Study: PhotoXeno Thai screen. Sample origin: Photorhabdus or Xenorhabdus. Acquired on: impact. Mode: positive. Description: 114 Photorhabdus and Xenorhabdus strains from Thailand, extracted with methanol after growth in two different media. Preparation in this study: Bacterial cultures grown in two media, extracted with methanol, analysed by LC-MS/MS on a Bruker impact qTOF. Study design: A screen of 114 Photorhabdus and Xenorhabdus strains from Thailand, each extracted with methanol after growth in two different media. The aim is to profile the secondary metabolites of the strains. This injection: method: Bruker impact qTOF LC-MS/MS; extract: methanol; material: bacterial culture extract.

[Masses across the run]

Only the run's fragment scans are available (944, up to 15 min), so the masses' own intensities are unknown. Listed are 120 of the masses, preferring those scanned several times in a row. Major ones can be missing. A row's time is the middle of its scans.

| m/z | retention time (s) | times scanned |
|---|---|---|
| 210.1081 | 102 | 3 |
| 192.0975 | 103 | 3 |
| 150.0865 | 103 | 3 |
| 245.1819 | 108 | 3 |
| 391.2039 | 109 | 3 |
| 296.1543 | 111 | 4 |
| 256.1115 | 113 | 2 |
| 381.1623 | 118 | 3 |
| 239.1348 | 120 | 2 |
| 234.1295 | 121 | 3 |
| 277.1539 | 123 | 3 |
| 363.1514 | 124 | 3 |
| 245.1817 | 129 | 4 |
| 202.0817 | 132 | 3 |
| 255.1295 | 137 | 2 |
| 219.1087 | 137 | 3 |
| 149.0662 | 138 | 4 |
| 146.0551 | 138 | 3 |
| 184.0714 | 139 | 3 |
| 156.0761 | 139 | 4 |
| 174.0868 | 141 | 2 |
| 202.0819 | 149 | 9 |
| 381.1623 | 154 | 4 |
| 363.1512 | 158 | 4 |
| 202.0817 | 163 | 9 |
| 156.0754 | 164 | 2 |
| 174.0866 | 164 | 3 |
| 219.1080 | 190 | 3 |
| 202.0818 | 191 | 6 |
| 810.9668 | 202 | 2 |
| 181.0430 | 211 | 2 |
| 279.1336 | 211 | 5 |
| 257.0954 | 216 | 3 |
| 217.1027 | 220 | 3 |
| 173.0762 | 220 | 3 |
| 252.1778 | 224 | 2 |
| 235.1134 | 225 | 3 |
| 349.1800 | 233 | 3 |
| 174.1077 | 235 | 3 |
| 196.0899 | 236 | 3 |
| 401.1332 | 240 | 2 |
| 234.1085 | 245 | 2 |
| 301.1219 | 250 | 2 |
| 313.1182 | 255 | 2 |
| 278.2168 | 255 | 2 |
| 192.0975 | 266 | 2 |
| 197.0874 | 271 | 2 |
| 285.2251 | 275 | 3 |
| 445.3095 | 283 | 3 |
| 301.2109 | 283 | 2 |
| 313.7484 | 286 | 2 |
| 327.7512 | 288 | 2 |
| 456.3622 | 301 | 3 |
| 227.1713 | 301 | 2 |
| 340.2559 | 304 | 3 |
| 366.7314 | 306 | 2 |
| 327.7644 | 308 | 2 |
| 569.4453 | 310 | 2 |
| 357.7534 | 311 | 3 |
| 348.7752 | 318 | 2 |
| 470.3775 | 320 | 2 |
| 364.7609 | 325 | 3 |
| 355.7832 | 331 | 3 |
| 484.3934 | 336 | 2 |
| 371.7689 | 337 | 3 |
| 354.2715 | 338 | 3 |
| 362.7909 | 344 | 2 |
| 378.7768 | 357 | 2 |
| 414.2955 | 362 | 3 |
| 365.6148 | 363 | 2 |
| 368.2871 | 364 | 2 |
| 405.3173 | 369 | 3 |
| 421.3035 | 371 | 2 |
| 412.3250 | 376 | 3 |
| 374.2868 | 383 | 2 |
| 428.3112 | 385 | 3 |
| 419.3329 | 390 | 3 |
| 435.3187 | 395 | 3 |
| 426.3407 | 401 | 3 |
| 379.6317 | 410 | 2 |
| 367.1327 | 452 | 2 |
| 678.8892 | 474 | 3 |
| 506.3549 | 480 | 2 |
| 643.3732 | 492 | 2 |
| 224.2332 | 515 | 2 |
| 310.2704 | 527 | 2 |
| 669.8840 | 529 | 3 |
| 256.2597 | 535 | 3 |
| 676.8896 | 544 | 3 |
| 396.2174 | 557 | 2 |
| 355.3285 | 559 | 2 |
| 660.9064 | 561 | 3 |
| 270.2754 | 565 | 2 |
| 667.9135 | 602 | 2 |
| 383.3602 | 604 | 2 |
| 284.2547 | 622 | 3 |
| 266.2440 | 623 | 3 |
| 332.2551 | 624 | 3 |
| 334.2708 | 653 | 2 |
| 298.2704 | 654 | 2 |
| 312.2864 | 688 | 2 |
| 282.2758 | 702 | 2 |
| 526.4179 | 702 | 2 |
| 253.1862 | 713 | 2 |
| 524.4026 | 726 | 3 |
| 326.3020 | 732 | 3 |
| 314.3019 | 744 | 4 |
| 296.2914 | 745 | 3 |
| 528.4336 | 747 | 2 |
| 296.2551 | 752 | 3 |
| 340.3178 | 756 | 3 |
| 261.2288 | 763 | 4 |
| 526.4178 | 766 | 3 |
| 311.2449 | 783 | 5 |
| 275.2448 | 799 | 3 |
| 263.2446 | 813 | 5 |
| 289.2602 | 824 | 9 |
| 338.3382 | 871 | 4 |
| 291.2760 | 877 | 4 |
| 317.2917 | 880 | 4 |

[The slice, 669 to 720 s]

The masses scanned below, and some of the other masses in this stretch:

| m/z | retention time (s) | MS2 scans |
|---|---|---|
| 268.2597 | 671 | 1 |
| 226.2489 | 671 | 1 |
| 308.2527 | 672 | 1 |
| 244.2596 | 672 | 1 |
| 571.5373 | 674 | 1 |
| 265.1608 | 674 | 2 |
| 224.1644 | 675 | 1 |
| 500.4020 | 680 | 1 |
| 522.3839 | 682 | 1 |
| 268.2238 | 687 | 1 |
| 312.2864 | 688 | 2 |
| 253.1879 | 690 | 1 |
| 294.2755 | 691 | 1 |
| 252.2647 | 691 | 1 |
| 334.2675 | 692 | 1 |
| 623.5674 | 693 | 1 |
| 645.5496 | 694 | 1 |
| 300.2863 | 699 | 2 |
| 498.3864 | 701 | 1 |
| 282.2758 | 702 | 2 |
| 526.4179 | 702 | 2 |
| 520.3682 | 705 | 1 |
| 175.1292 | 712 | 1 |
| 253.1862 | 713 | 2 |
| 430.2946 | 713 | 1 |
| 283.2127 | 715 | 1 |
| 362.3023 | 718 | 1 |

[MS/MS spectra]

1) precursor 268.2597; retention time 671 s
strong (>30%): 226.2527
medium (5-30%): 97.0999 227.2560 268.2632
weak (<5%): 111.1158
Composition C17H34NO+; not identified further.
Peaks: 97.0999 = C7H13+ | 111.1158 = C8H15+ | 226.2527 = C15H32N+ | 268.2632 = precursor
Structure candidates for C17H33NO [M+H]+, most likely first: CCCCC=CCCCCCCCCCNC(C)=O (in silico) 10% | not listed 90%

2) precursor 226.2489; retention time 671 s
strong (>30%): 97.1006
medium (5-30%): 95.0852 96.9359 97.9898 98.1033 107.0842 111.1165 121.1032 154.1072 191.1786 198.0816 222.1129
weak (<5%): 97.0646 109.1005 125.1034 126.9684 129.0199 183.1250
Ion formula probably C15H32N+. Possibly formed in the source.
Peaks: 95.0852 = C7H11+ | 97.1006 = C7H13+ | 109.1005 = C8H13+ | 111.1165 = C8H15+

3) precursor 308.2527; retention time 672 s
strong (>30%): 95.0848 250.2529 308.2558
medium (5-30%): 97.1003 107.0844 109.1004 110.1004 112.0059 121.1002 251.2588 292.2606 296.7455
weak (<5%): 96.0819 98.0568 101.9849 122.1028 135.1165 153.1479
Ion formula probably C19H34NO2+. A better scan would help confirm this.
Peaks: 95.0848 = C7H11+ | 96.0819 = C6H10N+ | 97.1003 = C7H13+ | 107.0844 = C8H11+ | 109.1004 = C8H13+ | 121.1002 = C9H13+ | 135.1165 = C10H15+ | 250.2529 = C17H32N+ | 308.2558 = precursor
Structure candidates for C19H33NO2 [M+H]+, most likely first: Fingolimod, CCCCCCCCc1ccc(CCC(N)(CO)CO)cc1 25% | not listed 75%

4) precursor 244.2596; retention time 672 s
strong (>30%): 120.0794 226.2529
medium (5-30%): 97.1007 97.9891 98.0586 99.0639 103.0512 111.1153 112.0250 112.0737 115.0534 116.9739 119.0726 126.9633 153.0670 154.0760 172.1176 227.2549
Candidate ion formulas, none certain: C15H34NO+, score 0.64. If right, neutral C15H33NO, [M+H]+. Assuming C15H34NO+: fragment formulas: 226.2529 C15H32N+, 111.1153 C8H15+, 97.1007 C7H13+. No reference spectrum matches.

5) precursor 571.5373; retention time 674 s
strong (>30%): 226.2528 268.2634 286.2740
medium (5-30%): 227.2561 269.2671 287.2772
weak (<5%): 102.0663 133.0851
Ion formula probably C34H71N2O4+.
Peaks: 226.2528 = C15H32N+ | 268.2634 = C17H34NO+ | 286.2740 = C17H36NO2+

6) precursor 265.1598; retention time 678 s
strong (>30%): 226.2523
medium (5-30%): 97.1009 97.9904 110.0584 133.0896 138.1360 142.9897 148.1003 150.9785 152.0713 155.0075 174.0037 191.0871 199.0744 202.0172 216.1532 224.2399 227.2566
Low-mass fragments fit 97.1009 C7H13+. No formula scored well. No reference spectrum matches.

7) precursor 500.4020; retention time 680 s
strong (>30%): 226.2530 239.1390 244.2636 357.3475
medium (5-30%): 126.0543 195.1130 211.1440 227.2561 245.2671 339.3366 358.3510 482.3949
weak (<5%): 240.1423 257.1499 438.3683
Ion formula probably C27H54N3O5+.
Peaks: 126.0543 = C6H8NO2+ | 195.1130 = C10H15N2O2+ | 211.1440 = C11H19N2O2+ | 226.2530 = C15H32N+ | 244.2636 = C15H34NO+ | 339.3366 = C21H43N2O+ | 482.3949 = C27H52N3O4+

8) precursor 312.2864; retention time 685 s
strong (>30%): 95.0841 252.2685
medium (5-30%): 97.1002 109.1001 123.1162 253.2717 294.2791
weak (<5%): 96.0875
Ion formula probably C19H38NO2+. A better scan would help confirm this.
Peaks: 95.0841 = C7H11+ | 97.1002 = C7H13+ | 109.1001 = C8H13+ | 123.1162 = C9H15+ | 252.2685 = C17H34N+ | 294.2791 = C19H36NO+

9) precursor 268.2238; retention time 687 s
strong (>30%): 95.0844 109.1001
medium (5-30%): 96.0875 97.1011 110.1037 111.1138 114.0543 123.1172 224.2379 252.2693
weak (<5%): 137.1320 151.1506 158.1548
Precursor ion composition C16H30NO2+; no structure assigned.
Peaks: 95.0844 = C7H11+ | 97.1011 = C7H13+ | 109.1001 = C8H13+ | 114.0543 = C5H8NO2+ | 123.1172 = C9H15+ | 137.1320 = C10H17+ | 224.2379 = C15H30N+

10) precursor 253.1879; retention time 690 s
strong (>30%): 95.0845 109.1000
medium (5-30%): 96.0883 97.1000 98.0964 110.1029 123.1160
Candidate ion formulas, none certain: C14H25N2O2+, score 0.59. Assuming C14H25N2O2+: assigned ions: 123.1160 C9H15+, 109.1000 C8H13+, 98.0964 C6H12N+, 97.1000 C7H13+, 95.0845 C7H11+. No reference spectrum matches.

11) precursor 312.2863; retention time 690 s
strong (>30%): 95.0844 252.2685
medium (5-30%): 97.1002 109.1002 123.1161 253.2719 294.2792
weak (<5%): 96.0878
Composition C19H38NO2+; not identified further. A better scan would help confirm this.
Peaks: 95.0844 = C7H11+ | 97.1002 = C7H13+ | 109.1002 = C8H13+ | 123.1161 = C9H15+ | 252.2685 = C17H34N+ | 294.2792 = C19H36NO+

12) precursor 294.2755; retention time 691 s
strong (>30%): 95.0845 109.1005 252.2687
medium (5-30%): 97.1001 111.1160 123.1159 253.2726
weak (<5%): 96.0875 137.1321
Ion formula probably C19H36NO+. This ion alone may not settle the call.
Peaks: 95.0845 = C7H11+ | 97.1001 = C7H13+ | 109.1005 = C8H13+ | 111.1160 = C8H15+ | 123.1159 = C9H15+ | 252.2687 = C17H34N+

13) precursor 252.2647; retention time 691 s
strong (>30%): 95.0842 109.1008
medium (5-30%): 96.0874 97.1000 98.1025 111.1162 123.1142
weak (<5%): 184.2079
Composition C17H34N+; not identified further. Possibly formed in the source.
Peaks: 95.0842 = C7H11+ | 97.1000 = C7H13+ | 109.1008 = C8H13+ | 111.1162 = C8H15+ | 123.1142 = C9H15+

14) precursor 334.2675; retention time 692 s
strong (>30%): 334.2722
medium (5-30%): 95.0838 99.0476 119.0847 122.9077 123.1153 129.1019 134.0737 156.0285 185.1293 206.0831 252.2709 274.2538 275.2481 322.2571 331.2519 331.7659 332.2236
Composition C19H37NNaO2+; not identified further. This ion alone may not settle the call.

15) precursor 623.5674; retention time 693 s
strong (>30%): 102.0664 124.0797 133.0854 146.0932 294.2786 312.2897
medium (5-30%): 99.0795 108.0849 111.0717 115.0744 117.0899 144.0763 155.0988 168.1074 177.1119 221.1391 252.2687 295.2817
Ion formula probably C38H75N2O4+.
Peaks: 99.0795 = C6H11O+ | 115.0744 = C6H11O2+ | 117.0899 = C6H13O2+ | 252.2687 = C17H34N+ | 294.2786 = C19H36NO+ | 312.2897 = C19H38NO2+

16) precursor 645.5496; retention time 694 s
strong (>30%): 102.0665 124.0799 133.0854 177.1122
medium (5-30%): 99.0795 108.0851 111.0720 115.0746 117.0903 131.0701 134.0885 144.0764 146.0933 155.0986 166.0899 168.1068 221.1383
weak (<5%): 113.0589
Ion formula probably C38H74N2NaO4+. This ion alone may not settle the call.
Peaks: 99.0795 = C6H11O+ | 113.0589 = C6H9O2+ | 115.0746 = C6H11O2+ | 117.0903 = C6H13O2+ | 131.0701 = C6H11O3+ | 144.0764 = C8H11NNa+ | 146.0933 = C8H13NNa+

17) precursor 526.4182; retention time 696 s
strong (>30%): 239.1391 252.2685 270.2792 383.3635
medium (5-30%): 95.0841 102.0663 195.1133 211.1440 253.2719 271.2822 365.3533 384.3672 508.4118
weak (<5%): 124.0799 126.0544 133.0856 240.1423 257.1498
Candidate ion formulas, none certain: C29H56N3O5+, score 0.12. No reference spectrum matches.

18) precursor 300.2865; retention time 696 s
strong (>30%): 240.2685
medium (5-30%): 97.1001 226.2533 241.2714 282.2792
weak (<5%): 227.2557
Ion formula probably C18H38NO2+. A better scan would help confirm this.
Peaks: 97.1001 = C7H13+ | 226.2533 = C15H32N+ | 240.2685 = C16H34N+ | 282.2792 = C18H36NO+

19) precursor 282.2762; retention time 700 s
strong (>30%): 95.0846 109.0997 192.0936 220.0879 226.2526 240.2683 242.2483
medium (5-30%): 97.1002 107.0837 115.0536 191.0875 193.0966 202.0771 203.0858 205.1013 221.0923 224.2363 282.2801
Ion formula probably C18H36NO+. A better scan would help confirm this. Much of the strong signal is not assigned to this ion.

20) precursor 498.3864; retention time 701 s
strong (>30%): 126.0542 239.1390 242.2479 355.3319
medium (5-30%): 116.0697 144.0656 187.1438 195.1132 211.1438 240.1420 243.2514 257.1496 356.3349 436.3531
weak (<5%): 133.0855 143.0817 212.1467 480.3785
Ion formula probably C27H52N3O5+.
Peaks: 116.0697 = C5H10NO2+ | 126.0542 = C6H8NO2+ | 144.0656 = C6H10NO3+ | 187.1438 = C9H19N2O2+ | 195.1132 = C10H15N2O2+ | 211.1438 = C11H19N2O2+ | 242.2479 = C15H32NO+ | 436.3531 = C25H46N3O3+

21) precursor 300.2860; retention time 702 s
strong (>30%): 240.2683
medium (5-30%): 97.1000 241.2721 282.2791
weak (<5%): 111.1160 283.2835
Ion formula probably C18H38NO2+. A better scan would help confirm this.
Peaks: 97.1000 = C7H13+ | 240.2683 = C16H34N+ | 282.2791 = C18H36NO+

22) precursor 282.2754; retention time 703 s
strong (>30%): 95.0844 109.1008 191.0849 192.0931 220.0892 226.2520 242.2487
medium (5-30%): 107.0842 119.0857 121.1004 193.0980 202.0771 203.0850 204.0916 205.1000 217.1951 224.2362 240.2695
Ion formula probably C18H36NO+. A better scan would help confirm this. Much of the strong signal is not assigned to this ion.

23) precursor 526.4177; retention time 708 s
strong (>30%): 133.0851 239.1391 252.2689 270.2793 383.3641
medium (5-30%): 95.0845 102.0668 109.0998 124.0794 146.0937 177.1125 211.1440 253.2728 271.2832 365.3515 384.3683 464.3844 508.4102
Candidate ion formulas, none certain: C29H56N3O5+, score 0.45. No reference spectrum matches.

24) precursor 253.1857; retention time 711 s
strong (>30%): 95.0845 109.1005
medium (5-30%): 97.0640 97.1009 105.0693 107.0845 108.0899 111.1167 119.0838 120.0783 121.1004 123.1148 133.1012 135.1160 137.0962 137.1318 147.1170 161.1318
Low-mass fragments fit 111.1167 C8H15+, 97.1009 C7H13+. No formula scored well. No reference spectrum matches.

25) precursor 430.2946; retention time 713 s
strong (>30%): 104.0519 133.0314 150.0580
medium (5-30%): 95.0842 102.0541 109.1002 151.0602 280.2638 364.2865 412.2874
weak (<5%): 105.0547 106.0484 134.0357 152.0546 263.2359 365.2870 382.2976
C23H44NO4S+; most likely C23H43NO4S as [M+H]+. No structure assigned. Likely class: Carboxylic acids and derivatives.
Peaks: 95.0842 = C7H11+ | 102.0541 = C4H8NO2+ | 104.0519 = C4H10NS+ | 109.1002 = C8H13+ | 133.0314 = C5H9O2S+ | 150.0580 = C5H12NO2S+ | 280.2638 = C18H34NO+ | 412.2874 = C23H42NO3S+

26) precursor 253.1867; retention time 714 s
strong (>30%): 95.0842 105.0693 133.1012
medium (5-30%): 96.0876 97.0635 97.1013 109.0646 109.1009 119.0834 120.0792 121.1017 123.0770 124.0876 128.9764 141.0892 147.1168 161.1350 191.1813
Low-mass fragments fit 97.1013 C7H13+. Candidate ion formulas, none certain: C14H25N2O2+, score 0.12. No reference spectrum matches.

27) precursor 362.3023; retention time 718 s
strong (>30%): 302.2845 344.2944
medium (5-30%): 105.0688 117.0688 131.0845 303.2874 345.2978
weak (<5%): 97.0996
Composition C23H40NO2+; not identified further.
Peaks: 97.0996 = C7H13+ | 105.0688 = C8H9+ | 117.0688 = C9H9+ | 131.0845 = C10H11+ | 302.2845 = C21H36N+ | 344.2944 = C23H38NO+

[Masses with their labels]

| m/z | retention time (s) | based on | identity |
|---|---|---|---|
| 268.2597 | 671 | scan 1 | C17H34NO+ |
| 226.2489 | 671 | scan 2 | tentatively C15H32N+ |
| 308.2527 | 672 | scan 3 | tentatively C19H34NO2+ |
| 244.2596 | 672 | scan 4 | unlabelled |
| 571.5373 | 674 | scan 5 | tentatively C34H71N2O4+ |
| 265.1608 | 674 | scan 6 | unlabelled |
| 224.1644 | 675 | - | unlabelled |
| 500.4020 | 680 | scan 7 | tentatively C27H54N3O5+ |
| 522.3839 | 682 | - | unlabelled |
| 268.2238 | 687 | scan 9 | C16H30NO2+ |
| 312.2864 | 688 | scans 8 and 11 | tentatively C19H38NO2+ |
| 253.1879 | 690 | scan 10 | unlabelled |
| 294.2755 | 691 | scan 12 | tentatively C19H36NO+ |
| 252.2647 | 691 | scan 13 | probably C17H34N+ |
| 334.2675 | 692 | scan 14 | probably C19H37NNaO2+ |
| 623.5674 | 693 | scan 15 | tentatively C38H75N2O4+ |
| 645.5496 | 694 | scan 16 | tentatively C38H74N2NaO4+ |
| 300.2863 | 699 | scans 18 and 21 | tentatively C18H38NO2+ |
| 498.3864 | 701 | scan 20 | tentatively C27H52N3O5+ |
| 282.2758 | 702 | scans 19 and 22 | tentatively C18H36NO+ (the spectrum may be mixed) |
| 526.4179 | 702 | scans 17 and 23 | unlabelled |
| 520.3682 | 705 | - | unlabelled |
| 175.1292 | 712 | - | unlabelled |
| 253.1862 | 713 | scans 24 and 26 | unlabelled |
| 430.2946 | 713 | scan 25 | probably C23H43NO4S [M+H]+ |
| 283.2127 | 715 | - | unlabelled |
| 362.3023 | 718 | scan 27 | C23H40NO2+ |